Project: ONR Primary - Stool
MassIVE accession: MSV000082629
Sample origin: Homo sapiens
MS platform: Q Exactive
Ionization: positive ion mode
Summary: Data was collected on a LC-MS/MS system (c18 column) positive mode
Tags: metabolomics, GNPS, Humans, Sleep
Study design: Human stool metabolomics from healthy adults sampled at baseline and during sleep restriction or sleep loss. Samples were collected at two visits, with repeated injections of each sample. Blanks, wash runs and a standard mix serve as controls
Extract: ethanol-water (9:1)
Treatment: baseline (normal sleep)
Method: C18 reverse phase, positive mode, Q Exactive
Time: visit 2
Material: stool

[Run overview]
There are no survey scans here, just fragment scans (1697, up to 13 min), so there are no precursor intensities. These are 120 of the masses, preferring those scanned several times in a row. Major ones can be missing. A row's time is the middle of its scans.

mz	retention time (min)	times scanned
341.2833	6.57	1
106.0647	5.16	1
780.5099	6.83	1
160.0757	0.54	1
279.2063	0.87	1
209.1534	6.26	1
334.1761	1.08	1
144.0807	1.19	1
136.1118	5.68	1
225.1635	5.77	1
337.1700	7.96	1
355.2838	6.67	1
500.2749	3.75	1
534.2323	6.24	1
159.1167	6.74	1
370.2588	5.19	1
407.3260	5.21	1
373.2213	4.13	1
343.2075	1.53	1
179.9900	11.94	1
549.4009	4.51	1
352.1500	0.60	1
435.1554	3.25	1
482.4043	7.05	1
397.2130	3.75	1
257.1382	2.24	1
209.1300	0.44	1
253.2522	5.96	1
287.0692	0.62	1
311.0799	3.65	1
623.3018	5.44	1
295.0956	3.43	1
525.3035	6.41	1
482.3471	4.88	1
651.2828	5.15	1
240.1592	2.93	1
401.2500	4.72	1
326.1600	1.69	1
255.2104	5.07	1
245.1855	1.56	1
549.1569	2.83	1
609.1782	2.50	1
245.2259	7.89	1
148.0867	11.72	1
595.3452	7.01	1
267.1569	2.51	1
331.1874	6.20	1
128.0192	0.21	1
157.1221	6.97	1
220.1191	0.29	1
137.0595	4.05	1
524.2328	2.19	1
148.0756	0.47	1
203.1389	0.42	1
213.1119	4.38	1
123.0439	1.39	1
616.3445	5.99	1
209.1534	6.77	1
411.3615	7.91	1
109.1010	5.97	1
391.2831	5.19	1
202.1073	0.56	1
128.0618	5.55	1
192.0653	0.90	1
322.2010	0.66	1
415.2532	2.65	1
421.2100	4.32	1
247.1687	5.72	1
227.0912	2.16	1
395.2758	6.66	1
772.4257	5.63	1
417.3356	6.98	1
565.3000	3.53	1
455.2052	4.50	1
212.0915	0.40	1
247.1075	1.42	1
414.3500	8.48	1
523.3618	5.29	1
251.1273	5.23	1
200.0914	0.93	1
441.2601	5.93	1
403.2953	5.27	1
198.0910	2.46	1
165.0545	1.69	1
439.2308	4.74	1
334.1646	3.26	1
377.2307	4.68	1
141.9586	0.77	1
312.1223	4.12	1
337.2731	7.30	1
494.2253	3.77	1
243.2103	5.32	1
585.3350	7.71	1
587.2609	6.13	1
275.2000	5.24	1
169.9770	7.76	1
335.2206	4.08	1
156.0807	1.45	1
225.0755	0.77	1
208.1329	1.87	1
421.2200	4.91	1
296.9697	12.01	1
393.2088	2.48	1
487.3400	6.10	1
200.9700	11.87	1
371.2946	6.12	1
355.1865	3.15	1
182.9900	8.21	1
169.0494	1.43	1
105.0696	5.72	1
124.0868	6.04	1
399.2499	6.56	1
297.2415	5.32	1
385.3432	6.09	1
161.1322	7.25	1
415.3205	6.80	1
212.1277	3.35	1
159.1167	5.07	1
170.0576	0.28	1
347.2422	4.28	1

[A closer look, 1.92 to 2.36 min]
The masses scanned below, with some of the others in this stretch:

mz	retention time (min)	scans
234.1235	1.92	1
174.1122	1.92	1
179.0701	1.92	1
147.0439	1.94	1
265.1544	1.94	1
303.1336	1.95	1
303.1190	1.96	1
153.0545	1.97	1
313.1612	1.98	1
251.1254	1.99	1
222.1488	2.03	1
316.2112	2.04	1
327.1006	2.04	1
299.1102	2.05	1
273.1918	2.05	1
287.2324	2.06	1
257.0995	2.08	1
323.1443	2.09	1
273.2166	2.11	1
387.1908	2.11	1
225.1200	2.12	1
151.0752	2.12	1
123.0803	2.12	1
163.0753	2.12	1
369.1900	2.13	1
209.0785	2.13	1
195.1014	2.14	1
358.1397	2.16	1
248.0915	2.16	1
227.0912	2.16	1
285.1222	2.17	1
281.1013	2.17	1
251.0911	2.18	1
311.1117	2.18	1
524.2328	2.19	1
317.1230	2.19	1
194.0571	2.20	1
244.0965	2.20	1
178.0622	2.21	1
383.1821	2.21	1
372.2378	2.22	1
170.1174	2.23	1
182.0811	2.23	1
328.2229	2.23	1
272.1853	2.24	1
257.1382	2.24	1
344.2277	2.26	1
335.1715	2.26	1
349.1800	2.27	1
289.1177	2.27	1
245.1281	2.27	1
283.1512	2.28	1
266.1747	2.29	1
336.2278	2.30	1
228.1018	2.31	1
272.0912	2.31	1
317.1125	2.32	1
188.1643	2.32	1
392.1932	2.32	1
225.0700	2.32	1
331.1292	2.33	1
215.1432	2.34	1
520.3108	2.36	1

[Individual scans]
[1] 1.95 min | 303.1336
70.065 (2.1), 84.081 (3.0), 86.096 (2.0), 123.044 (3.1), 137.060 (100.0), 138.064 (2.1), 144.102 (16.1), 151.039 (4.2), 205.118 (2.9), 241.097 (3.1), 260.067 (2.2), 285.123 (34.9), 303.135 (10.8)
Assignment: Assigned product ions: 285.123 C16H17N2O3+, 137.060 C8H9O2+. Ion formula probably C16H19N2O4+.

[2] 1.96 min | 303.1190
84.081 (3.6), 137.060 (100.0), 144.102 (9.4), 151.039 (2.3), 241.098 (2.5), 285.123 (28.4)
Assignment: Low-mass fragments fit 144.102 C7H14NO2+. Tentative formulas, best first: C12H19N2O7+ 0.10. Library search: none.

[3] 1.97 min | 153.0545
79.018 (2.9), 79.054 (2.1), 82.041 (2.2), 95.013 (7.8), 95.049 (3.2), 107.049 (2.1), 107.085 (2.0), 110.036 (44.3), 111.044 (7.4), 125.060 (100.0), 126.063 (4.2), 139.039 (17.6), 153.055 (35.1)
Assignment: Ion formula C8H9O3+; adduct and structure open.

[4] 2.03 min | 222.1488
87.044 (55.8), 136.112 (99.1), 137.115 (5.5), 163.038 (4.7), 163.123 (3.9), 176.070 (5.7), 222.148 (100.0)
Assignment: Ion formula C13H20NO2+; adduct and structure open.

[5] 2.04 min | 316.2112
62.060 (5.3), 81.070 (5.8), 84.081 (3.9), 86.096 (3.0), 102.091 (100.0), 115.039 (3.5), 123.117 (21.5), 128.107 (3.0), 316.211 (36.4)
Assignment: Ion C16H30NO5+, likely [M+H]+ of C16H29NO5; structure open.
Candidates for C16H29NO5 [M+H]+, with the chance of each:
COC(=O)CCC(=O)OCCN1C(C)(C)CC(O)CC1(C)C (0.11)
CC1(C)CC(OC(=O)CCCC(=O)O)CC(C)(C)N1CCO (in silico) (0.03)
COC(=O)CCC(=O)OC1CC(C)(C)N(CCO)C(C)(C)C1 (in silico) (0.03)
none of these (0.83)

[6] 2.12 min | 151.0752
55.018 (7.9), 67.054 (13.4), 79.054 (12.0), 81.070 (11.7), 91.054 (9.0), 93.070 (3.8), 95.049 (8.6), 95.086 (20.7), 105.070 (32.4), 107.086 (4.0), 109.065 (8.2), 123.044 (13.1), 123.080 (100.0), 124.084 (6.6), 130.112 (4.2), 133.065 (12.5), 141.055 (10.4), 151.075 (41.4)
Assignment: Ion formula C9H11O2+; adduct and structure open.
Candidates for C9H12O3 [M+H-H2O]+, with the chance of each:
4-(cyclopenten-1-yl)-4-oxobutanoic acid, O=C(O)CCC(=O)C1=CCCC1 (0.12)
3-(4-oxocyclohex-2-en-1-yl)propanoic acid, O=C(O)CCC1C=CC(=O)CC1 (0.08)
none of these (0.80)

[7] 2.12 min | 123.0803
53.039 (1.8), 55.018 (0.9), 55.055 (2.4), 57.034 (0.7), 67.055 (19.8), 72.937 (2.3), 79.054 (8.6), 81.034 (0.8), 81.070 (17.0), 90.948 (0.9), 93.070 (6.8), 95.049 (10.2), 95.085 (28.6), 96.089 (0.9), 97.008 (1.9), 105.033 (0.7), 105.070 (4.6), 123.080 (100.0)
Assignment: Fragments: 95.085 C7H11+, 67.055 C5H7+. Ion formula C8H11O+; adduct and structure open.

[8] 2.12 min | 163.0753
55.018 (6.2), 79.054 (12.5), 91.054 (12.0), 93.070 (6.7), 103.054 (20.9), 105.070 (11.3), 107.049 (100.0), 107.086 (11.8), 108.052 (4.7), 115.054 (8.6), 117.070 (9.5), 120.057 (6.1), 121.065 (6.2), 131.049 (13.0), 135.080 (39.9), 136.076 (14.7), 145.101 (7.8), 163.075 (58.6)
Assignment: Ion formula C10H11O2+; adduct and structure open. Possibly formed in the source.

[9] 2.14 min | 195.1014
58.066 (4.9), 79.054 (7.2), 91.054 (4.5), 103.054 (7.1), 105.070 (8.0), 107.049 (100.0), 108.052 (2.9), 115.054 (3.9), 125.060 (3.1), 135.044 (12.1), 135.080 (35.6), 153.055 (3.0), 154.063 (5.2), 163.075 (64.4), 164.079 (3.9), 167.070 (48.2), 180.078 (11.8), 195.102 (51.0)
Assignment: Peaks explained: 167.070 C9H11O3+, 163.075 C10H11O2+, 135.080 C9H11O+, 135.044 C8H7O2+, 107.049 C7H7O+, 105.070 C8H9+. Ion formula C11H15O3+; adduct and structure open.

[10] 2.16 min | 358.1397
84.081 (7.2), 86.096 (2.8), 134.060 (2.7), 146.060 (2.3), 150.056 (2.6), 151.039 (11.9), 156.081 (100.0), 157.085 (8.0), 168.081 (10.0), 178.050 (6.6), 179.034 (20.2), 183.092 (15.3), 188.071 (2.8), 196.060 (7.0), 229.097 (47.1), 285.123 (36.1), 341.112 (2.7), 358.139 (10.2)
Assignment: Losses from the precursor: C5H7NO3 to 229.097. Ion formula probably C18H20N3O5+.

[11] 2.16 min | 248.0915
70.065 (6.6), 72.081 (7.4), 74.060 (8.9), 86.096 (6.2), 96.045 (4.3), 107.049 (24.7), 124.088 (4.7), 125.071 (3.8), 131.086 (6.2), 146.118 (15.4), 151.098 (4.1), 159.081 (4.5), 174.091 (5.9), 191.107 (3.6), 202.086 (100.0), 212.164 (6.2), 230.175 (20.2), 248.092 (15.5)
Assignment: Losses from the precursor: CH2O2 to 202.086. Peaks explained: 202.086 C12H12NO2+, 174.091 C11H12NO+, 131.086 C10H11+, 107.049 C7H7O+, 74.060 C3H8NO+, 70.065 C4H8N+. Ion formula probably C13H14NO4+.

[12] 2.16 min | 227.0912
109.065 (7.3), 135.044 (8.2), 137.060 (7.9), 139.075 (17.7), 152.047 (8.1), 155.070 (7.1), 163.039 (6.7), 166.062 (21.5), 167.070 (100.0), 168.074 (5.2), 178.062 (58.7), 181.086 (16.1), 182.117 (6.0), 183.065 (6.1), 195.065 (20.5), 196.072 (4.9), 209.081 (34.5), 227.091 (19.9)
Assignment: Ion formula C11H15O5+; adduct and structure open.

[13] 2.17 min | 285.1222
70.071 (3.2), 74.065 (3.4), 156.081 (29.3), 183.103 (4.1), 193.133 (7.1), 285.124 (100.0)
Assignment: Losses from the precursor: C5H7NO3 to 156.081. Low-mass fragments fit 156.081 C11H10N+. Tentative formulas, best first: C16H17N2O3+ 0.08. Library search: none.

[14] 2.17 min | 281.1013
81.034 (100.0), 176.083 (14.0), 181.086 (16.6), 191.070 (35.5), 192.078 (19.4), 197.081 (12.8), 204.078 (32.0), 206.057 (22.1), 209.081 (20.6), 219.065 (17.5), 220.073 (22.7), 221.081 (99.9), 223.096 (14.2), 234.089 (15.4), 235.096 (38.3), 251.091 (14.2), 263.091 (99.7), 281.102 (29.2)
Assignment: Ion formula C14H17O6+; adduct and structure open.

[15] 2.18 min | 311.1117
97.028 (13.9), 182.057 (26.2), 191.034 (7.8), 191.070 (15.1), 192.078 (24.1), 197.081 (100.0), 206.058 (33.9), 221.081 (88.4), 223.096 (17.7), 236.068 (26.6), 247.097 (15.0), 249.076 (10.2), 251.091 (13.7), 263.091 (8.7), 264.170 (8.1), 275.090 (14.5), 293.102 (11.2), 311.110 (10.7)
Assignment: Fragment formulas: 221.081 C12H13O4+, 197.081 C10H13O4+. Ion formula C15H19O7+; adduct and structure open.

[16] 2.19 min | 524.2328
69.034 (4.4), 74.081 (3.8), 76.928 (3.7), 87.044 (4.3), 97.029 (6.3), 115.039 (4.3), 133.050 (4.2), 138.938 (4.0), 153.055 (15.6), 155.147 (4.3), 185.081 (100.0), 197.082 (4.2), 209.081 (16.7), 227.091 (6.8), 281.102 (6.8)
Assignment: Ion C22H38NO13+, likely [M+NH4]+ of C22H34O13; structure open.

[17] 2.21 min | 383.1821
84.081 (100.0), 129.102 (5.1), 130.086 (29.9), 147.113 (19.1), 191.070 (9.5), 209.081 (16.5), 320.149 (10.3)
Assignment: Peaks explained: 209.081 C11H13O4+, 147.113 C6H15N2O2+, 130.086 C6H12NO2+, 84.081 C5H10N+. Ion C18H27N2O7+, likely [M+H]+ of C18H26N2O7; structure open.

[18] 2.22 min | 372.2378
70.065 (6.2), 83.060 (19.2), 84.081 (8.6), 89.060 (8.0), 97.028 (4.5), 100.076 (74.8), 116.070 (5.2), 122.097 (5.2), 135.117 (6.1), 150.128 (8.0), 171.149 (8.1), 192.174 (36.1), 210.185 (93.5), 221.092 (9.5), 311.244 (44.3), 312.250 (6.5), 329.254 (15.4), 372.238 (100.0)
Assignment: Losses from the precursor: C6H10O5 to 210.185, C6H12O6 to 192.174. Low-mass fragments fit 171.149 C9H19N2O+, 150.128 C10H16N+, 100.076 C5H10NO+, 84.081 C5H10N+, 83.060 C4H7N2+. No confident formula. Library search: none.

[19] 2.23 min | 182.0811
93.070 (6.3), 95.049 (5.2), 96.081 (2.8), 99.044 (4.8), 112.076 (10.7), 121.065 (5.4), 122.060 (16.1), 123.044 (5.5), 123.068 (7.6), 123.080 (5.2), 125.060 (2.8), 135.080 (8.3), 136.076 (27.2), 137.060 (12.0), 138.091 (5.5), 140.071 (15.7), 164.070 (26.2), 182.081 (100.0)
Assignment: Losses from the precursor: H2O to 164.070, C2H2O to 140.071, CH2O2 to 136.076, C2H4O2 to 122.060. Ion C9H12NO3+, likely [M+H]+ of C9H11NO3; structure open. This scan alone may not settle the call.

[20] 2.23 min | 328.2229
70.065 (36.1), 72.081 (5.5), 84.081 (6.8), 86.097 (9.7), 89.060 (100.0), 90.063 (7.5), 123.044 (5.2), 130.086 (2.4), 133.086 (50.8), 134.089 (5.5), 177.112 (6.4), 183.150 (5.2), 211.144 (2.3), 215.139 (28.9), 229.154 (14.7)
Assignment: Fragment formulas: 229.154 C11H21N2O3+, 215.139 C10H19N2O3+, 70.065 C4H8N+. Ion C16H30N3O4+, likely [M+H]+ of C16H29N3O4; structure open.
Candidates for C16H29N3O4 [M+H]+, with the chance of each:
Diprotin B, CC(C)CC(NC(=O)C1CCCN1C(=O)C(N)C(C)C)C(=O)O (0.18)
CCC(C)C(NC(=O)C1CCCN1C(=O)C(N)C(C)C)C(=O)O (0.12)
Ile-Pro-Val, CCC(C)C(N)C(=O)N1CCCC1C(=O)NC(C(=O)O)C(C)C (0.11)
Leu-Pro-Val, CC(C)CC(N)C(=O)N1CCCC1C(=O)NC(C(=O)O)C(C)C (0.04)
none of these (0.55)

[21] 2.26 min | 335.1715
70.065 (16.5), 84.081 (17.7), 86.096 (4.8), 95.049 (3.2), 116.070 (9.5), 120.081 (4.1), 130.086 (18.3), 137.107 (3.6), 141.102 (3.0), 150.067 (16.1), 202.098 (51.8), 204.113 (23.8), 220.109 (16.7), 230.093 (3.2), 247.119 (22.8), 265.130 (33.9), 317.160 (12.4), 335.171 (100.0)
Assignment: Low-mass fragments fit 130.086 C6H12NO2+, 116.070 C5H10NO2+, 86.096 C5H12N+, 84.081 C5H10N+, 70.065 C4H8N+. Commonly read as 84.081 (lysine or pipecolate immonium), 70.065 (proline immonium), though other structures fit. Tentative formulas, best first: C16H23N4O4+ 0.70. Top candidate: [M+H]+ of C16H22N4O4. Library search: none.

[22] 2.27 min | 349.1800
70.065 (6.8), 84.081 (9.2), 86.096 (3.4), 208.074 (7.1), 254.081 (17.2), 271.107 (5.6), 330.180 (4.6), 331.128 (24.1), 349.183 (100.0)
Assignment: Low-mass fragments fit 84.081 C5H10N+, 70.065 C4H8N+. Commonly read as 84.081 (lysine or pipecolate immonium), 70.065 (proline immonium), though other structures fit. No confident formula. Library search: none.

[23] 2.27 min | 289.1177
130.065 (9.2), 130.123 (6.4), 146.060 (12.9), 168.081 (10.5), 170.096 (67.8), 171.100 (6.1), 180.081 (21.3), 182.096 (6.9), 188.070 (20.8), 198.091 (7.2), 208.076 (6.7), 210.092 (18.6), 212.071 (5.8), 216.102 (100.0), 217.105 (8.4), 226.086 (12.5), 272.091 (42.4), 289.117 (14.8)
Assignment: Losses from the precursor: NH3 to 272.091. Fragment formulas: 216.102 C13H14NO2+, 170.096 C12H12N+. [M+H]+ of C15H16N2O4; best candidate, uncertain: O=C(O)CCC1NC(C(=O)O)Cc2c1[nH]c1ccccc21.
Candidates for C15H16N2O4 [M+H]+, with the chance of each:
O=C(O)CCC1NC(C(=O)O)Cc2c1[nH]c1ccccc21 (0.58)
O=C(O)CCC1(C(=O)O)NCCc2c1[nH]c1ccccc21 (0.04)
none of these (0.38)

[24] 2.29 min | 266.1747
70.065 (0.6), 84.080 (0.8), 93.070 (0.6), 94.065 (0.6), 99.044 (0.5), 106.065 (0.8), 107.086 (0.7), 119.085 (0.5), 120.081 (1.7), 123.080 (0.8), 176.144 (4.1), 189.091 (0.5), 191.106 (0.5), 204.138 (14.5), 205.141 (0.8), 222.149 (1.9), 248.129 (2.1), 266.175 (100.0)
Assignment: Ion formula C15H24NO3+; adduct and structure open.

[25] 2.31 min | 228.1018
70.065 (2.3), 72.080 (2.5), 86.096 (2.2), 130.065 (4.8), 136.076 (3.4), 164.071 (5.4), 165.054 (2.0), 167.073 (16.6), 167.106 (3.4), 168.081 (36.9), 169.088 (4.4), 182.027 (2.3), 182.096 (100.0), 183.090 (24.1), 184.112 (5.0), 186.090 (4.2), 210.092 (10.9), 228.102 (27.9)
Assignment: Assigned product ions: 210.092 C14H12NO+, 182.096 C13H12N+, 168.081 C12H10N+. Ion formula C14H14NO2+; adduct and structure open.

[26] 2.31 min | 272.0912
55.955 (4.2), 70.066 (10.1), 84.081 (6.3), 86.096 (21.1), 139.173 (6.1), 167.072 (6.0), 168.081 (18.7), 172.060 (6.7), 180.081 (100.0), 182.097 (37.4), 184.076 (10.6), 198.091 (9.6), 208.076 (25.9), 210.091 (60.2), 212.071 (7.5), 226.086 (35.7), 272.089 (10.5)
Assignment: Appears at about the same time as scan 23, and the two masses fit one molecule, C15H16N2O4, as [M+H]+ there and [M+H-NH3]+ here. The ion is then C15H14NO4+.

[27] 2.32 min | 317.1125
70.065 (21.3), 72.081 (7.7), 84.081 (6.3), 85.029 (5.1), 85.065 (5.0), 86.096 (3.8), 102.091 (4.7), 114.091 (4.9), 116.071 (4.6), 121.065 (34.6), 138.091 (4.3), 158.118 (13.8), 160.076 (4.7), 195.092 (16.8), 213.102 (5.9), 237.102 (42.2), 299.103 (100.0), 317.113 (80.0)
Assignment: Fragments: 299.103 C16H15N2O4+, 237.102 C15H13N2O+, 121.065 C8H9O+, 70.065 C4H8N+. Ion formula probably C16H17N2O5+.

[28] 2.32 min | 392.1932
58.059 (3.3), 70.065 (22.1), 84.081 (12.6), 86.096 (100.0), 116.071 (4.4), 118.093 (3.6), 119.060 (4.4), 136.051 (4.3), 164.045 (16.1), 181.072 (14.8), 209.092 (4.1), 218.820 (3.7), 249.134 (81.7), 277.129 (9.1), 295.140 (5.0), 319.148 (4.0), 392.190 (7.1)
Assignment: Low-mass fragments fit 86.096 C5H12N+, 84.081 C5H10N+, 70.065 C4H8N+. Commonly read as 86.096 (leucine or isoleucine immonium), 70.065 (proline immonium), though other structures fit. No confident formula. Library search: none.

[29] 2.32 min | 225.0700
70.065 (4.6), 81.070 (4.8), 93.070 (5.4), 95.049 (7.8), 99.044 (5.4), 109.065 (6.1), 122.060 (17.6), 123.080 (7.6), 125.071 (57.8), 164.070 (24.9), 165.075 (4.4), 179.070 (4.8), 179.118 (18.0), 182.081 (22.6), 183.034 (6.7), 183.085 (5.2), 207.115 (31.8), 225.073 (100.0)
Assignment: Low-mass fragments fit 125.071 C6H9N2O+, 123.080 C8H11O+, 122.060 C7H8NO+, 109.065 C7H9O+, 95.049 C6H7O+. No confident formula. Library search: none.

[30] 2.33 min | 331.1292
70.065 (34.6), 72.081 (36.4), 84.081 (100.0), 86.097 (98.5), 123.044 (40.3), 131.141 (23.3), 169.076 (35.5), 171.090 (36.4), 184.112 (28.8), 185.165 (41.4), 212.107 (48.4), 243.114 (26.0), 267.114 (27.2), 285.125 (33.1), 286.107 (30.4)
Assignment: Losses from the precursor: CH3NO to 286.107, CH2O2 to 285.125, CH2O2 + H2O to 267.114, C6H10O5 to 169.076. Low-mass fragments fit 123.044 C7H7O2+, 86.097 C5H12N+, 84.081 C5H10N+, 72.081 C4H10N+, 70.065 C4H8N+. Commonly read as 86.097 (leucine or isoleucine immonium), 84.081 (lysine or pipecolate immonium), 70.065 (proline immonium), though other structures fit. No confident formula. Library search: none.

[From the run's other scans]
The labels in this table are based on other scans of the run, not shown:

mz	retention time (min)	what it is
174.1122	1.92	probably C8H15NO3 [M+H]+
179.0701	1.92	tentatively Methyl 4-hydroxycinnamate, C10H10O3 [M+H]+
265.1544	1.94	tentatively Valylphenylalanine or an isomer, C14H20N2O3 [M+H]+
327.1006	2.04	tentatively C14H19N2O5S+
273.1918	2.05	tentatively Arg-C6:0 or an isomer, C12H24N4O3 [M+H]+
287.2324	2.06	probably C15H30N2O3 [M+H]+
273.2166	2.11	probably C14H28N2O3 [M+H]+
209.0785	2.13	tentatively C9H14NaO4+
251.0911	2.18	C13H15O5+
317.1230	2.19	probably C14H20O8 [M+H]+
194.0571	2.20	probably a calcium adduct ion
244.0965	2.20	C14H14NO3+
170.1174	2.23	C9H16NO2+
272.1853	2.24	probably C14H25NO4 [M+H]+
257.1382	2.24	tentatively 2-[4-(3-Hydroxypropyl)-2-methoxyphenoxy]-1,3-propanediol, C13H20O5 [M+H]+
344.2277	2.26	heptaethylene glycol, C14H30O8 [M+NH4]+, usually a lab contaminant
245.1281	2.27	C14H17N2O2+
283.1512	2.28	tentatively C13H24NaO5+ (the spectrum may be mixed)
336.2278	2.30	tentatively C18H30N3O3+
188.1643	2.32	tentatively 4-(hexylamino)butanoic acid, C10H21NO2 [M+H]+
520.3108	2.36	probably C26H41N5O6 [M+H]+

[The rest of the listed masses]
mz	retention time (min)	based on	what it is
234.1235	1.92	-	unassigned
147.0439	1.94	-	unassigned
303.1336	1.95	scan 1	tentatively C16H19N2O4+
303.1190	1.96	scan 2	unassigned
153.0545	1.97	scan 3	C8H9O3+
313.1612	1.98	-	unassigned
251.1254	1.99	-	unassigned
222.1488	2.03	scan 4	C13H20NO2+
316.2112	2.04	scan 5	probably C16H29NO5 [M+H]+
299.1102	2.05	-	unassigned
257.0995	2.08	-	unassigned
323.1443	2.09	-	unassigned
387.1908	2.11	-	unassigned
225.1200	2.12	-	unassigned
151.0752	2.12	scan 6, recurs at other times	C9H11O2+ (perhaps background, or a peak's tail)
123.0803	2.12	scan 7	C8H11O+
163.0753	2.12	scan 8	C10H11O2+
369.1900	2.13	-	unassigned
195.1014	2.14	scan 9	C11H15O3+
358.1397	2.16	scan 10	tentatively C18H20N3O5+
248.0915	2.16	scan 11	tentatively C13H14NO4+
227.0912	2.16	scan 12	C11H15O5+
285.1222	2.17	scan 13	unassigned
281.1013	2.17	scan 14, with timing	probably [M+H-2H2O]+ of the molecule that gives 317.1230 (C14H20O8)
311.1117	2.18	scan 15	C15H19O7+
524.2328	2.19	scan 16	probably C22H34O13 [M+NH4]+
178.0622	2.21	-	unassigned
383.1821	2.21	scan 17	probably C18H26N2O7 [M+H]+
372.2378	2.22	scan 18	unassigned
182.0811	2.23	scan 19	probably C9H11NO3 [M+H]+
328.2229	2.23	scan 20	probably C16H29N3O4 [M+H]+
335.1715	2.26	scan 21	unassigned
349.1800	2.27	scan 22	unassigned
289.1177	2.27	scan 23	tentatively O=C(O)CCC1NC(C(=O)O)Cc2c1[nH]c1ccccc21, C15H16N2O4 [M+H]+
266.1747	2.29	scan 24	C15H24NO3+
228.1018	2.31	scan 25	C14H14NO2+
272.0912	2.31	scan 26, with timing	probably [M+H-NH3]+ of the molecule that gives 289.1177 (tentatively O=C(O)CCC1NC(C(=O)O)Cc2c1[nH]c1ccccc21)
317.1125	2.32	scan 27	tentatively C16H17N2O5+
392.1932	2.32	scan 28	unassigned
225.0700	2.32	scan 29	unassigned
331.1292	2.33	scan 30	unassigned
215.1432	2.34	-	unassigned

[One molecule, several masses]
- At 2.19 min, 2 masses probably come from one molecule, C14H20O8: 317.1230 [M+H]+ and 281.1013 [M+H-2H2O]+.
- At 2.27 min, 2 masses probably come from one molecule, tentatively O=C(O)CCC1NC(C(=O)O)Cc2c1[nH]c1ccccc21 (C15H16N2O4): 289.1177 [M+H]+ and 272.0912 [M+H-NH3]+.